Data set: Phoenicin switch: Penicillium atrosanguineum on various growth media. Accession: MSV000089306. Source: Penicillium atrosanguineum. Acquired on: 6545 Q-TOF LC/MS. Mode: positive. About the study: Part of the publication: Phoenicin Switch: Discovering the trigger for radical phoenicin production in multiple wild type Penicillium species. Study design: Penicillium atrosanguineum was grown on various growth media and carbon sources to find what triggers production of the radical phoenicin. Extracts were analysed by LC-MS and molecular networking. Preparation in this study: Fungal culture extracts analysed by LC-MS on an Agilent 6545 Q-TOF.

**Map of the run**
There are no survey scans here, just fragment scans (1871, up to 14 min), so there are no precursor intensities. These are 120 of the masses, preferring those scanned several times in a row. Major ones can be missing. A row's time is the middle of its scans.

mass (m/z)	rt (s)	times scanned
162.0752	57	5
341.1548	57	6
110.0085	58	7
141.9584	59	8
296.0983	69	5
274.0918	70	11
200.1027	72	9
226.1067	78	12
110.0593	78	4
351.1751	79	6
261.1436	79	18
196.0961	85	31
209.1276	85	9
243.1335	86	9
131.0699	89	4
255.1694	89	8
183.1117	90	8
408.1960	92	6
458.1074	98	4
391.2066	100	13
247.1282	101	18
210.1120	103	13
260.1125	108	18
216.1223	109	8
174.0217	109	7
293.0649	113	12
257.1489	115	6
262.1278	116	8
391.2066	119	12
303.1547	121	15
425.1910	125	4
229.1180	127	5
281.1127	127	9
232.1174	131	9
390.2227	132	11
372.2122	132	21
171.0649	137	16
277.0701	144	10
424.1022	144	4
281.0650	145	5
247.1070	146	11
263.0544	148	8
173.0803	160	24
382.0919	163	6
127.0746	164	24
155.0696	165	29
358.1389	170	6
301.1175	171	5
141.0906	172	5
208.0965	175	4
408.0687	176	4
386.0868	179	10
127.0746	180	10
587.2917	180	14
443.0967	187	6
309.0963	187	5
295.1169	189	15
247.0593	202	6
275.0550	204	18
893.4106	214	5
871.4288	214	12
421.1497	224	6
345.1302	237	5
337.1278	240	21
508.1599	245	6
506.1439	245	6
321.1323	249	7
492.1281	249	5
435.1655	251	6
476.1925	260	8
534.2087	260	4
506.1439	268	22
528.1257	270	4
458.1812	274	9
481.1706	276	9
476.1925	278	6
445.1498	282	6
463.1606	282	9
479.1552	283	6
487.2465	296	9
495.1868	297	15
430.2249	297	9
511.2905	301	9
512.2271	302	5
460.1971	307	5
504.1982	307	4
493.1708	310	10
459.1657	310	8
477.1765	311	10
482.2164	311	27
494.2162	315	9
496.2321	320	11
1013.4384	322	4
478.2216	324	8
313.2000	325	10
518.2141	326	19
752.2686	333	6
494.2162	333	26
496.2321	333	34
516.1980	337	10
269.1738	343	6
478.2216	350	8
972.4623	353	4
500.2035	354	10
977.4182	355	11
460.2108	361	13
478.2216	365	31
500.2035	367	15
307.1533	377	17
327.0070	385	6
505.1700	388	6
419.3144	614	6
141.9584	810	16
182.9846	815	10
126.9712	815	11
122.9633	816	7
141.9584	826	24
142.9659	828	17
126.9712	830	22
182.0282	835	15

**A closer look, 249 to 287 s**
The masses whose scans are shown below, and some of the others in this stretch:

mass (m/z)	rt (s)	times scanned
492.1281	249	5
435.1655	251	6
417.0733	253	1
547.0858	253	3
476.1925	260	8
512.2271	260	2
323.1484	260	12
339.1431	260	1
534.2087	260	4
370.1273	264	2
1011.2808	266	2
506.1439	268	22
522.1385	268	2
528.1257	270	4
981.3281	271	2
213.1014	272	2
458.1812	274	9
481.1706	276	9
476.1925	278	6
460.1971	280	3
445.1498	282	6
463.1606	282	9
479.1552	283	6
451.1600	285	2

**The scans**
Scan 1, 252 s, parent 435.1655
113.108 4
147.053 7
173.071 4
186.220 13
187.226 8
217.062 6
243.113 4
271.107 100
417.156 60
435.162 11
Level 3: C23H22N4O5 | [M+H]+ | Tryptoquivaline Q or isomer | CC1(C)NC2N(C1=O)c1ccccc1C2(O)CC(C(=O)O)n1cnc2ccccc2c1=O.
Fragment ions: 435.162 C23H23N4O5+ (precursor); 417.156 C23H21N4O4+ loss of H2O; 271.107 C15H15N2O3+; 243.113 C14H15N2O2+; 173.071 C10H9N2O+

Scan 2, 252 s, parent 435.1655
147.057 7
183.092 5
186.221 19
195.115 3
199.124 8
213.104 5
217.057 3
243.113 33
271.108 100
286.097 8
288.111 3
Tentative: Tryptoquivaline Q (C23H22N4O5, [M+H]+), CC1(C)NC2N(C1=O)c1ccccc1C2(O)CC(C(=O)O)n1cnc2ccccc2c1=O, or a close isomer.
Fragment ions: 286.097 C18H12N3O+; 271.108 C15H15N2O3+; 243.113 C14H15N2O2+; 217.057 C6H9N4O5+

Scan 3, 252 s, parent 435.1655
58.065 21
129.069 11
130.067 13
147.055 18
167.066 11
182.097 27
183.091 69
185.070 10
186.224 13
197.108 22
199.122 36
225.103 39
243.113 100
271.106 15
[M+H]+ of C23H22N4O5. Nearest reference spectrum Tryptoquivaline Q, CC1(C)NC2N(C1=O)c1ccccc1C2(O)CC(C(=O)O)n1cnc2ccccc2c1=O; the fit is partial, so an isomer is as likely.
Fragment ions: 243.113 C14H15N2O2+; 225.103 C14H13N2O+; 199.122 C13H15N2+; 197.108 C13H13N2+; 185.070 C11H9N2O+; 183.091 C12H11N2+; 147.055 C8H7N2O+; 129.069 C10H9+; 58.065 C3H8N+

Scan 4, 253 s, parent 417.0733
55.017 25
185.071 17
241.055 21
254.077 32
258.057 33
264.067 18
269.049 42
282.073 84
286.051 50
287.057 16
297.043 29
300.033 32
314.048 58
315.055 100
Fragments with one fitting formula: 55.017 C3H3O+. Tentative formulas, best first: C19H17N2O7S+, score 0.11. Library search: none.

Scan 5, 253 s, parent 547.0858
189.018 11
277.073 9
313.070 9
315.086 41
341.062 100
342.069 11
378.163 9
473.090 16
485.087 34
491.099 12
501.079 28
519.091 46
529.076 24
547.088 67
C28H19O12+; most likely C28H18O12 as [M+H]+. No structure assigned. (p = 0.93).
Fragment ions: 547.088 C28H19O12+ (precursor); 529.076 C28H17O11+ loss of H2O; 519.091 C27H19O11+ loss of CO; 501.079 C27H17O10+ loss of CH2O2; 491.099 C26H19O10+ loss of C2O2; 485.087 C27H17O9+ loss of CH2O3; 341.062 C18H13O7+; 313.070 C17H13O6+
Candidates for C28H18O12 [M+H]+, with the chance of each: 0.21 CC1Cc2cc(O)c3c(c2C(=O)O1)C(=O)C(O)=C(C1=C(O)C(=O)c2c(c(O)cc4c2C(=O)OC(C)C4)C1=O)C3=O; 0.16 Bisnorxanthomegnin, CC1Cc2cc3c(c(O)c2C(=O)O1)C(O)=C(C1=C(O)c2c(cc4c(c2O)C(=O)OC(C)C4)C(=O)C1=O)C(=O)C3=O; 0.09 O=C1C=C(O)C(=C2C(=O)C(c3c(O)cc(O)c(-c4cc(O)cc(O)c4)c3O)=C2O)C(O)=C1c1cc(O)cc(O)c1; 0.54 other

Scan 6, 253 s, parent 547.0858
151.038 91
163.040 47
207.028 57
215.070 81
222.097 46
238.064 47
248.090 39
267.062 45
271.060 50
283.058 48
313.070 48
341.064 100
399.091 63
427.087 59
No confident formula. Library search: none.

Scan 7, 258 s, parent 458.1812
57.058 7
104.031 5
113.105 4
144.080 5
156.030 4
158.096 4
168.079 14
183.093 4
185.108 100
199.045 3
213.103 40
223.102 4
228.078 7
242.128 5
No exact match. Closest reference: Scequinadoline I, CC(C)C1(O)NC(=O)C(CC2(O)c3ccccc3N3C(=O)C(C)(C)NC32)n2c1nc1ccccc1c2=O ([M+H-H2O]+ 486.2136), shifted by -28.0313 (-C2H4). That gives C25H24N5O4+. The link is tentative.
Fragment ions: 213.103 C13H13N2O+; 185.108 C12H13N2+; 168.079 C12H10N+; 158.096 C11H12N+; 144.080 C10H10N+

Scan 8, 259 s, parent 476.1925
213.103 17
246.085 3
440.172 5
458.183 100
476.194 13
C25H26N5O5+; most likely C25H25N5O5 as [M+H]+. No structure assigned. (p = 0.88). Likely class: Diazanaphthalenes.
Fragment ions: 476.194 C25H26N5O5+ (precursor); 458.183 C25H24N5O4+ loss of H2O; 440.172 C25H22N5O3+ loss of 2 H2O; 213.103 C13H13N2O+
Candidates for C25H25N5O5 [M+H]+, with the chance of each: 0.17 CC1(C)NC2N(C1=O)c1ccccc1C2(O)CC1C(=O)NC(C)(O)c2nc3ccccc3c(=O)n21 (in silico); 0.83 other

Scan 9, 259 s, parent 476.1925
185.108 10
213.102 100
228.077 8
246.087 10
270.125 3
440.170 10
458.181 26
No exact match. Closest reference: Scequinadoline I, CC(C)C1(O)NC(=O)C(CC2(O)c3ccccc3N3C(=O)C(C)(C)NC32)n2c1nc1ccccc1c2=O ([M+H]+ 504.2241), shifted by -28.0313 (-C2H4). Likely C25H25N5O5, observed as [M+H]+. The link is tentative.
Fragment ions: 458.181 C25H24N5O4+ loss of H2O; 440.170 C25H22N5O3+ loss of 2 H2O; 246.087 C12H12N3O3+; 228.077 C12H10N3O2+; 213.102 C13H13N2O+; 185.108 C12H13N2+

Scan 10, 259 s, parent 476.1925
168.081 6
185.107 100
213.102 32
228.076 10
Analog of Scequinadoline I (CC(C)C1(O)NC(=O)C(CC2(O)c3ccccc3N3C(=O)C(C)(C)NC32)n2c1nc1ccccc1c2=O); mass difference -28.0313, -C2H4. So [M+H]+ of C25H25N5O5. The formula is firmer than the structure.
Fragment ions: 228.076 C12H10N3O2+; 213.102 C13H13N2O+; 185.107 C12H13N2+; 168.081 C12H10N+

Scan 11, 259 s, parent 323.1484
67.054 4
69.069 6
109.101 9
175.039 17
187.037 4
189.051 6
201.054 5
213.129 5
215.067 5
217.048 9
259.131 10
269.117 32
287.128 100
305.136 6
C17H23O6+; most likely C17H22O6 as [M+H]+. No structure assigned. (p = 0.90).
Fragment ions: 305.136 C17H21O5+ loss of H2O; 287.128 C17H19O4+ loss of 2 H2O; 269.117 C17H17O3+ loss of 3 H2O; 259.131 C16H19O3+ loss of CH2O2 + H2O; 175.039 C10H7O3+; 109.101 C8H13+; 69.069 C5H9+; 67.054 C5H7+

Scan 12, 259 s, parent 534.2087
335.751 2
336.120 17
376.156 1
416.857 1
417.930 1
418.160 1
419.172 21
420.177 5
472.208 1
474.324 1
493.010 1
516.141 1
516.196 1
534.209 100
C28H33NNaO8+; most likely C28H33NO8 as [M+Na]+. No structure assigned. (p = 0.74).
Fragment ions: 534.209 C28H33NNaO8+ (precursor); 516.196 C28H31NNaO7+ loss of H2O; 472.208 C27H31NNaO5+ loss of CH2O3; 418.160 C23H25NNaO5+; 376.156 C23H22NO4+; 336.120 C18H19NNaO4+

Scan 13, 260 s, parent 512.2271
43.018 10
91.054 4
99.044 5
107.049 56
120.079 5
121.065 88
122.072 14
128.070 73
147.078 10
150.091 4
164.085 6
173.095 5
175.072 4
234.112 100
Elutes with scan 12, and together they fit one molecule, C28H33NO8, as [M+Na]+ there and [M+H]+ here. The ion is then C28H34NO8+.
Fragment ions: 234.112 C13H16NO3+; 173.095 C12H13O+; 150.091 C9H12NO+; 128.070 C6H10NO2+; 122.072 C8H10O+•; 121.065 C8H9O+; 107.049 C7H7O+; 99.044 C5H7O2+; 91.054 C7H7+; 43.018 C2H3O+

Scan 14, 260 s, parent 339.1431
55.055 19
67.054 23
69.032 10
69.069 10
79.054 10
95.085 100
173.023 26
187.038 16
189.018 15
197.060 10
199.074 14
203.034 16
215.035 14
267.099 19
C17H23O7+; most likely C17H22O7 as [M+H]+. No structure assigned. (p = 0.89).
Fragment ions: 95.085 C7H11+; 79.054 C6H7+; 67.054 C5H7+; 55.055 C4H7+

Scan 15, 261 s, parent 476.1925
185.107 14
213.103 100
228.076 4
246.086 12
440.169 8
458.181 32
Level 3: related to the [M+H]+ ion of Scequinadoline I, CC(C)C1(O)NC(=O)C(CC2(O)c3ccccc3N3C(=O)C(C)(C)NC32)n2c1nc1ccccc1c2=O, with -C2H4 (-28.0313 Da). Formula C25H25N5O5, [M+H]+. The link is tentative.
Fragment ions: 458.181 C25H24N5O4+ loss of H2O; 440.169 C25H22N5O3+ loss of 2 H2O; 246.086 C12H12N3O3+; 228.076 C12H10N3O2+; 213.103 C13H13N2O+; 185.107 C12H13N2+

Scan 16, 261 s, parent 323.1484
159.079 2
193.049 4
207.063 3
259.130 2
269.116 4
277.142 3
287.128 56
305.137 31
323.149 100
C17H23O6+; most likely C17H22O6 as [M+H]+. No structure assigned. (p = 0.87).
Fragment ions: 323.149 C17H23O6+ (precursor); 305.137 C17H21O5+ loss of H2O; 287.128 C17H19O4+ loss of 2 H2O; 277.142 C16H21O4+ loss of CH2O2; 269.116 C17H17O3+ loss of 3 H2O; 193.049 C10H9O4+

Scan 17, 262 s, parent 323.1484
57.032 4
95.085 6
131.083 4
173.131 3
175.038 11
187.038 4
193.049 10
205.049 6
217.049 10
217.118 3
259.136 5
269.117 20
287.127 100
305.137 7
C17H23O6+; most likely C17H22O6 as [M+H]+. No structure assigned. (p = 0.90).
Fragment ions: 305.137 C17H21O5+ loss of H2O; 287.127 C17H19O4+ loss of 2 H2O; 269.117 C17H17O3+ loss of 3 H2O; 205.049 C11H9O4+; 193.049 C10H9O4+; 175.038 C10H7O3+; 95.085 C7H11+; 57.032 C3H5O+

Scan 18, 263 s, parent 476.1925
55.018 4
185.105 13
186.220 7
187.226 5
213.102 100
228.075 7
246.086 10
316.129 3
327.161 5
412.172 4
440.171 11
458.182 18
C25H26N5O5+; most likely C25H25N5O5 as [M+H]+. No structure assigned. (p = 0.86).
Fragment ions: 458.182 C25H24N5O4+ loss of H2O; 440.171 C25H22N5O3+ loss of 2 H2O; 246.086 C12H12N3O3+; 228.075 C12H10N3O2+; 213.102 C13H13N2O+; 55.018 C3H3O+

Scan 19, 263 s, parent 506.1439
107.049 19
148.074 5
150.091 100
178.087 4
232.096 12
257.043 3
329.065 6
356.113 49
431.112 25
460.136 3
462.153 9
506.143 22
Ion formula probably C27H24NO9+. (p = 0.61).
Fragment ions: 506.143 C27H24NO9+ (precursor); 462.153 C26H24NO7+ loss of CO2; 431.112 C25H19O7+ loss of C2H5NO2; 356.113 C19H18NO6+; 329.065 C17H13O7+; 232.096 C13H14NO3+; 150.091 C9H12NO+; 148.074 C9H10NO+; 107.049 C7H7O+

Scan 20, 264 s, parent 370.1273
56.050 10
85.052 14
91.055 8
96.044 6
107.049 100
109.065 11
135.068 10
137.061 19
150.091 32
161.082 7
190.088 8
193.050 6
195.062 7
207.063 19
Ion formula probably C20H20NO6+. (p = 0.81).
Fragment ions: 207.063 C11H11O4+; 193.050 C10H9O4+; 150.091 C9H12NO+; 135.068 C8H9NO+•; 109.065 C7H9O+; 107.049 C7H7O+; 96.044 C5H6NO+; 56.050 C3H6N+

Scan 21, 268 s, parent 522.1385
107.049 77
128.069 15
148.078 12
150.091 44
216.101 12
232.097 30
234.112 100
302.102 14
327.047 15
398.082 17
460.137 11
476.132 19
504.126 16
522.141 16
Mass differences fit H2O to 504.126, CH2O2 to 476.132. Fragments with one fitting formula: 107.049 C7H7O+. Tentative formulas, best first: C19H28N3O12S+, score 0.10; C22H29NNaO10S+, score 0.09. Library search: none.

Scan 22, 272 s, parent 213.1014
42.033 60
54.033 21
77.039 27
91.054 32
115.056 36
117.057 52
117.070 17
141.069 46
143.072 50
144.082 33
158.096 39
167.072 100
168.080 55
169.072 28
Ion formula C13H13N2O+; adduct and structure open. Possibly formed in the source. (p = 0.97).
Fragment ions: 168.080 C12H10N+ loss of CH3NO; 167.072 C12H9N+•; 158.096 C11H12N+ loss of C2HNO; 143.072 C10H9N+•; 141.069 C11H9+ loss of C2H4N2O; 117.070 C9H9+ loss of C4H4N2O; 117.057 C8H7N+•; 91.054 C7H7+; 77.039 C6H5+; 54.033 C3H4N+; 42.033 C2H4N+

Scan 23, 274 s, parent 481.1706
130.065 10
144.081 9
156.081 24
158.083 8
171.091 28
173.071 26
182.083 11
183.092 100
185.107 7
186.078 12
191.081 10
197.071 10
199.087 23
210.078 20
Likely calcium adduct ion: CaC14H36N3O10Cl+. (p = 0.55)

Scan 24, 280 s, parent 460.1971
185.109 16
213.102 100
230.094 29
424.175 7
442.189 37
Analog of Fumiquinazoline a (CC1NC2N(C1=O)c1ccccc1C2(O)CC1C(=O)NC(C)c2nc3ccccc3c(=O)n21); mass difference +14.0157, +CH2. That gives C25H25N5O4 ([M+H]+). Most simply one more CH2 (methylated form or homolog), position undetermined. The scaffold is a hypothesis.
Fragment ions: 442.189 C25H24N5O3+ loss of H2O; 424.175 C25H22N5O2+ loss of 2 H2O; 230.094 C14H14O3+•; 213.102 C13H13N2O+

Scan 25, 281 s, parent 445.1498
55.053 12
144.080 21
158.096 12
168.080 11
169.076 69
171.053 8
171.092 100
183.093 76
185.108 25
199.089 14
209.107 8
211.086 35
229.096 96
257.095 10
C24H21N4O5+; most likely C24H20N4O5 as [M+H]+. No structure assigned. (p = 0.78).
Fragment ions: 257.095 C19H13O+; 229.096 C13H13N2O2+; 211.086 C13H11N2O+; 209.107 C14H13N2+; 185.108 C12H13N2+; 171.092 C11H11N2+; 169.076 C11H9N2+; 168.080 C12H10N+; 158.096 C11H12N+; 144.080 C10H10N+; 55.053 C4H7+
Candidates for C24H20N4O5 [M+H]+, with the chance of each: 0.10 CC(=O)N1C(C)C(=O)N2c3ccccc3C3(CC(n4cnc5ccccc5c4=O)C(=O)O3)C21; 0.07 CC(=O)c1nc2ccccc2c(=O)n1C1CC2(OC1=O)c1ccccc1N1C(=O)C(C)NC12 (in silico); 0.83 other

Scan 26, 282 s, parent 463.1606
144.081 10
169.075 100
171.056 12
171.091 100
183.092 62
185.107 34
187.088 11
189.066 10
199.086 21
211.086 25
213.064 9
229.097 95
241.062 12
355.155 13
C24H23N4O6+; most likely C24H22N4O6 as [M+H]+. No structure assigned. (p = 0.97).
Fragment ions: 229.097 C13H13N2O2+; 213.064 C12H9N2O2+; 211.086 C13H11N2O+; 199.086 C12H11N2O+; 189.066 C10H9N2O2+; 185.107 C12H13N2+; 183.092 C12H11N2+; 171.091 C11H11N2+; 171.056 C10H7N2O+; 169.075 C11H9N2+; 144.081 C10H10N+

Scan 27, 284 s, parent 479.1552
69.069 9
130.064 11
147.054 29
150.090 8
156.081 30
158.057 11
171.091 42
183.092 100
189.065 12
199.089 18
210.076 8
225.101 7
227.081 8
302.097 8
Ion formula probably C24H23N4O7+. (p = 0.64).
Fragment ions: 227.081 C13H11N2O2+; 225.101 C14H13N2O+; 210.076 C10H12NO4+; 189.065 C10H9N2O2+; 183.092 C12H11N2+; 171.091 C11H11N2+; 156.081 C11H10N+; 150.090 C9H12NO+; 147.054 C8H7N2O+; 130.064 C9H8N+; 69.069 C5H9+

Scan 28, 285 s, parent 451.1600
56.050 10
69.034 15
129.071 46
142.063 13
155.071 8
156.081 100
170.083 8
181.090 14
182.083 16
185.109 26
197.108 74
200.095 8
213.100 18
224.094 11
Tentatively CC1(C)C(=O)N2c3ccccc3C(O)(CC(C(=O)O)n3cnc4ccccc4c3=O)C2N1O or a related isomer (C23H22N4O6, [M+H]+). (p = 0.61).
Fragment ions: 224.094 C14H12N2O+•; 213.100 C10H15NO4+•; 182.083 C12H10N2+•; 156.081 C11H10N+; 69.034 C4H5O+; 56.050 C3H6N+
Candidates for C23H22N4O6 [M+H]+, with the chance of each: 0.33 CC1(C)C(=O)N2c3ccccc3C(O)(CC(C(=O)O)n3cnc4ccccc4c3=O)C2N1O; 0.67 other

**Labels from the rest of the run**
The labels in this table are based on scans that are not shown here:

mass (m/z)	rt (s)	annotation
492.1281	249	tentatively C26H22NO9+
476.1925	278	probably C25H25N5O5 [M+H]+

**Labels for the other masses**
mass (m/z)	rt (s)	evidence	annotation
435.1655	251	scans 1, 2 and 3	tentatively Tryptoquivaline Q or an isomer, C23H22N4O5 [M+H]+
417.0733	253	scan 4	unlabelled
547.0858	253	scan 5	probably C28H18O12 [M+H]+
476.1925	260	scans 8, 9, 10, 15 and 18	probably C25H25N5O5 [M+H]+
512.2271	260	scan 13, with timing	probably [M+H]+ of the molecule that gives 534.2087 (C28H33NO8)
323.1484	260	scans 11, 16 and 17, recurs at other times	probably C17H22O6 [M+H]+ (perhaps background, or a peak's tail)
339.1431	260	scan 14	probably C17H22O7 [M+H]+
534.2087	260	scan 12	probably C28H33NO8 [M+Na]+
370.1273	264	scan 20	tentatively C20H20NO6+
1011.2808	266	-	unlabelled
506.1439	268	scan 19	tentatively C27H24NO9+
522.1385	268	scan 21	unlabelled
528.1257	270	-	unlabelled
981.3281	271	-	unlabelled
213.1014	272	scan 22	C13H13N2O+
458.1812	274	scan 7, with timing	probably [M+H-H2O]+ of the molecule that gives 476.1925 (C25H25N5O5)
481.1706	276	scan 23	probably a calcium adduct ion
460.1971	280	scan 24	probably C25H25N5O4 [M+H]+
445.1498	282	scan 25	probably C24H20N4O5 [M+H]+
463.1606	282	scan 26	probably C24H22N4O6 [M+H]+
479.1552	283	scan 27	tentatively C24H23N4O7+
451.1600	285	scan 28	tentatively CC1(C)C(=O)N2c3ccccc3C(O)(CC(C(=O)O)n3cnc4ccccc4c3=O)C2N1O or an isomer, C23H22N4O6 [M+H]+

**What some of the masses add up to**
- At 260 s, 2 masses probably come from one molecule, C28H33NO8: 534.2087 [M+Na]+ and 512.2271 [M+H]+.
- At 278 s, 2 masses probably come from one molecule, C25H25N5O5: 476.1925 [M+H]+ and 458.1812 [M+H-H2O]+.